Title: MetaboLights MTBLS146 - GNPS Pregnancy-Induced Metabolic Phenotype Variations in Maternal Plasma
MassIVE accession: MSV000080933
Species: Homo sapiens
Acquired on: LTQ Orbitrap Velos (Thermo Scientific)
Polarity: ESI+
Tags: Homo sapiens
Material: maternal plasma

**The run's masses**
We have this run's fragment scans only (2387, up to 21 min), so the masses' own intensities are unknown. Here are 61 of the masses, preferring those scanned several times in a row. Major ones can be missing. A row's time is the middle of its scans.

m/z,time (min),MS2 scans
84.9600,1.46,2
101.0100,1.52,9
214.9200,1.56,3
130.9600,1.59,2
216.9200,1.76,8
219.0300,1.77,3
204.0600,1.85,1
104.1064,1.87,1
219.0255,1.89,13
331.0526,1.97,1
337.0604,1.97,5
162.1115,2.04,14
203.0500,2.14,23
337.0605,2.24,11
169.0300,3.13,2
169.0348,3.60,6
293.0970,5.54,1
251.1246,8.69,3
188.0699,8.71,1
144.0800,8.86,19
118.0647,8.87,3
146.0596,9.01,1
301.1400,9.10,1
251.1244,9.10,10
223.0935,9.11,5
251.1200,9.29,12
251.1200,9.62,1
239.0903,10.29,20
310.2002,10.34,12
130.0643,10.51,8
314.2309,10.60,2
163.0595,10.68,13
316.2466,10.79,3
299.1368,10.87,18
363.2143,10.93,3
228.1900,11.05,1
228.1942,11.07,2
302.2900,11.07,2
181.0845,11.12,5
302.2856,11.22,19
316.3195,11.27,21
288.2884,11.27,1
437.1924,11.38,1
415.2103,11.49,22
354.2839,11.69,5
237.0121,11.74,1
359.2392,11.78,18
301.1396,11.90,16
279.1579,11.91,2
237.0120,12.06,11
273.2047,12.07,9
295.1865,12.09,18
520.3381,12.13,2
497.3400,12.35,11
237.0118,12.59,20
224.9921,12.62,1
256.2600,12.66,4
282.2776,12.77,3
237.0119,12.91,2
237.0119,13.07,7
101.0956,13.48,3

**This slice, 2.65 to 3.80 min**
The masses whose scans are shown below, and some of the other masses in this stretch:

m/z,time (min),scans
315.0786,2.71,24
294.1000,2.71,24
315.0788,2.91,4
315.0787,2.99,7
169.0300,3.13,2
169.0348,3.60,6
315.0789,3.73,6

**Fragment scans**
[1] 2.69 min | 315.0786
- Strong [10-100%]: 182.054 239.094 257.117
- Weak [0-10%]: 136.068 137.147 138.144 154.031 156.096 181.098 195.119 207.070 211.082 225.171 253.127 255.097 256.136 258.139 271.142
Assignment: Ion formula probably C10H16N2NaO8+. This scan alone may not settle the call. Some main peaks are unassigned, so the spectrum may be mixed.

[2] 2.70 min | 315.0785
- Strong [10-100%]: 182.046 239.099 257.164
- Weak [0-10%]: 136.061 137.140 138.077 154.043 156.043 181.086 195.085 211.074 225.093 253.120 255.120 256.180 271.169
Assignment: Ion formula probably C10H16N2NaO8+. This scan alone may not settle the call. Some main peaks are unassigned, so the spectrum may be mixed.

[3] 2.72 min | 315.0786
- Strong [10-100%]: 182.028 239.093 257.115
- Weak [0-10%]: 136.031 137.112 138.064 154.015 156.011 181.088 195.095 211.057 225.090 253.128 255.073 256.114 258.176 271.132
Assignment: Ion formula probably C10H16N2NaO8+. This scan alone may not settle the call. Some main peaks are unassigned, so the spectrum may be mixed.

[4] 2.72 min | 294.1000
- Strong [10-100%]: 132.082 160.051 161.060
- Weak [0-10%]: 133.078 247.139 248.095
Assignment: Ion formula probably C14H17ClN3O2+. (p = 0.57).
Peaks: 248.095: C13H15ClN3+ loss of CH2O2; 161.060: C10H9O2+; 160.051: C8H6N3O+; 132.082: C9H10N+

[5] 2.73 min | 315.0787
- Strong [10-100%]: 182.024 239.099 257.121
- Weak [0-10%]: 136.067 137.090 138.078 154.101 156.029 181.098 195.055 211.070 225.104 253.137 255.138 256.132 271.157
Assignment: Ion formula probably C10H16N2NaO8+. This scan alone may not settle the call. Some main peaks are unassigned, so the spectrum may be mixed.

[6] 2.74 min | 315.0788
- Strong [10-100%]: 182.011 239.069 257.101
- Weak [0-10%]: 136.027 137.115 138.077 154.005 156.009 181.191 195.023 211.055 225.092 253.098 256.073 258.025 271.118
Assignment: Ion formula probably C10H16N2NaO8+. This scan alone may not settle the call. Some main peaks are unassigned, so the spectrum may be mixed.

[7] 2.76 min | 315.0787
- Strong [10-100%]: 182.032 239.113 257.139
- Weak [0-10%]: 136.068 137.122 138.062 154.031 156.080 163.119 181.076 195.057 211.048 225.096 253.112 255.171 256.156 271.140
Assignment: Ion formula probably C10H16N2NaO8+. This scan alone may not settle the call. Some main peaks are unassigned, so the spectrum may be mixed.

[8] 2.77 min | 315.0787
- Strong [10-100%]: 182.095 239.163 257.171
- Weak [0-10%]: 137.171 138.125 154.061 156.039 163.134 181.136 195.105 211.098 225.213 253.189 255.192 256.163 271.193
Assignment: Ion formula probably C10H16N2NaO8+. This scan alone may not settle the call. Some main peaks are unassigned, so the spectrum may be mixed.

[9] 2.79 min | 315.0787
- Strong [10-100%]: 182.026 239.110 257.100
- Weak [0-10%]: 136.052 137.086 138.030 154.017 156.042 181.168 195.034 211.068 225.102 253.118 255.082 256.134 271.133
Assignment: Ion formula probably C10H16N2NaO8+. This scan alone may not settle the call. Some main peaks are unassigned, so the spectrum may be mixed.

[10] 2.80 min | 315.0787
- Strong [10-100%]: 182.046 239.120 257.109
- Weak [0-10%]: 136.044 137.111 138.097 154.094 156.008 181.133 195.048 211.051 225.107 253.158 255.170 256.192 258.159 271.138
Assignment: Composition C10H16N2NaO8+; not identified further. This scan alone may not settle the call. Some main peaks are unassigned, so the spectrum may be mixed.

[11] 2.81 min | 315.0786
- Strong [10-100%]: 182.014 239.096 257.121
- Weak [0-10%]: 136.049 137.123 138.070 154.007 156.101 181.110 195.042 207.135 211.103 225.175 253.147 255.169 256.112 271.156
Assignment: Ion formula probably C10H16N2NaO8+. This scan alone may not settle the call. Some main peaks are unassigned, so the spectrum may be mixed.

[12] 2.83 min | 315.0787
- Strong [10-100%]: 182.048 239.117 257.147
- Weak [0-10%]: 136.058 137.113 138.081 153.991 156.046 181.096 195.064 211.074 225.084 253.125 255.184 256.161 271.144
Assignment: Ion formula probably C10H16N2NaO8+. This scan alone may not settle the call. Some main peaks are unassigned, so the spectrum may be mixed.

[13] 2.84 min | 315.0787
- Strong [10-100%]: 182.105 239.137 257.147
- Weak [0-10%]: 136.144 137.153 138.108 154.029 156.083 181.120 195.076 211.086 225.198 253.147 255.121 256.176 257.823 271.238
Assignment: Ion formula probably C10H16N2NaO8+. This scan alone may not settle the call. Some main peaks are unassigned, so the spectrum may be mixed.

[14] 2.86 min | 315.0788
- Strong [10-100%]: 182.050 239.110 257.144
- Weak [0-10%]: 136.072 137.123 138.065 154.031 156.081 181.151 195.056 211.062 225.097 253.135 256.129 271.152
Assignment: Ion formula probably C10H16N2NaO8+. This scan alone may not settle the call. Some main peaks are unassigned, so the spectrum may be mixed.

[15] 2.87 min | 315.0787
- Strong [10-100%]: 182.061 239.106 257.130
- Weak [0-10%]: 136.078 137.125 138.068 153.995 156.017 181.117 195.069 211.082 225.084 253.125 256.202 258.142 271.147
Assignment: Ion formula probably C10H16N2NaO8+. This scan alone may not settle the call. Some main peaks are unassigned, so the spectrum may be mixed.

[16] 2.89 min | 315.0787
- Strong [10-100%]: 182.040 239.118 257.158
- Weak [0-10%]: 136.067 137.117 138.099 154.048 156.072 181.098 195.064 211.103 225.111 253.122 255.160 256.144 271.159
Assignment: Ion formula probably C10H16N2NaO8+. This scan alone may not settle the call. Some main peaks are unassigned, so the spectrum may be mixed.

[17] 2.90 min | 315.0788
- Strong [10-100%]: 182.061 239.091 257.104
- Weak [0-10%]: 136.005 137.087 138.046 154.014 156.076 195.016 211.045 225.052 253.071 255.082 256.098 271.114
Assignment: Ion formula probably C10H16N2NaO8+. This scan alone may not settle the call. Some main peaks are unassigned, so the spectrum may be mixed.

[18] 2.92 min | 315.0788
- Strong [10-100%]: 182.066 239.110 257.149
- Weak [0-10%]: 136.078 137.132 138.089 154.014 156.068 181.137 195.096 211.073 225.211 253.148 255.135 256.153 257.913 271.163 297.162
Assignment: Ion formula probably C10H16N2NaO8+. This scan alone may not settle the call. Some main peaks are unassigned, so the spectrum may be mixed.

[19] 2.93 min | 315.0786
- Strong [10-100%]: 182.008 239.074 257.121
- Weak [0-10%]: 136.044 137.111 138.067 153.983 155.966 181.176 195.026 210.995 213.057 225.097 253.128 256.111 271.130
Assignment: Ion formula probably C10H16N2NaO8+. This scan alone may not settle the call. Some main peaks are unassigned, so the spectrum may be mixed.

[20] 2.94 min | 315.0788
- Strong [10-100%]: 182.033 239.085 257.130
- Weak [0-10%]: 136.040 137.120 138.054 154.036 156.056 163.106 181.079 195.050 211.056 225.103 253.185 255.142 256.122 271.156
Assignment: Ion formula probably C10H16N2NaO8+. This scan alone may not settle the call. Some main peaks are unassigned, so the spectrum may be mixed.

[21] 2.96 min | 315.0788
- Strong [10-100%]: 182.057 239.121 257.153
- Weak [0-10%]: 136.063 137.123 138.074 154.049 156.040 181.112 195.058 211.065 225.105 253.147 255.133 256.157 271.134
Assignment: Ion formula probably C10H16N2NaO8+. This scan alone may not settle the call. Some main peaks are unassigned, so the spectrum may be mixed.

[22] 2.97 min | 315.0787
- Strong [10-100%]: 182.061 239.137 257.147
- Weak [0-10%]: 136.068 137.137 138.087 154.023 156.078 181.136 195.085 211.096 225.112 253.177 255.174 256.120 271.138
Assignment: Ion formula probably C10H16N2NaO8+. This scan alone may not settle the call. Some main peaks are unassigned, so the spectrum may be mixed.

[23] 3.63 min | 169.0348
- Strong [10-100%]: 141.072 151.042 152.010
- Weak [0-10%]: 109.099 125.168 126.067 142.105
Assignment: Ion formula probably C5H5N4O3+. This scan alone may not settle the call. Some main peaks are unassigned, so the spectrum may be mixed.

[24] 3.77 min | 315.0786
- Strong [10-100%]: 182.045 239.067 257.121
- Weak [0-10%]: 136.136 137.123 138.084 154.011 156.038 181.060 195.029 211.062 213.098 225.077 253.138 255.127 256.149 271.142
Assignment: Composition C10H16N2NaO8+; not identified further. This scan alone may not settle the call. Some main peaks are unassigned, so the spectrum may be mixed.

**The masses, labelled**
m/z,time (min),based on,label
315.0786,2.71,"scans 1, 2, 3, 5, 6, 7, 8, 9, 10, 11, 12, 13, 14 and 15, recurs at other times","tentatively C10H16N2NaO8+ (the spectrum may be mixed) (perhaps background, or a peak's tail)"
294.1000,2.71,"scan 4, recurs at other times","tentatively C14H17ClN3O2+ (perhaps background, or a peak's tail)"
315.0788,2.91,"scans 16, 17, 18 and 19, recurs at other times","tentatively C10H16N2NaO8+ (the spectrum may be mixed) (perhaps background, or a peak's tail)"
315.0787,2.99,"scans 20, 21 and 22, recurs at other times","tentatively C10H16N2NaO8+ (the spectrum may be mixed) (perhaps background, or a peak's tail)"
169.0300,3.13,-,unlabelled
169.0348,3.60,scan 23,tentatively C5H5N4O3+ (the spectrum may be mixed)
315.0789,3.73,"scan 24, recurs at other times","probably C10H16N2NaO8+ (the spectrum may be mixed) (perhaps background, or a peak's tail)"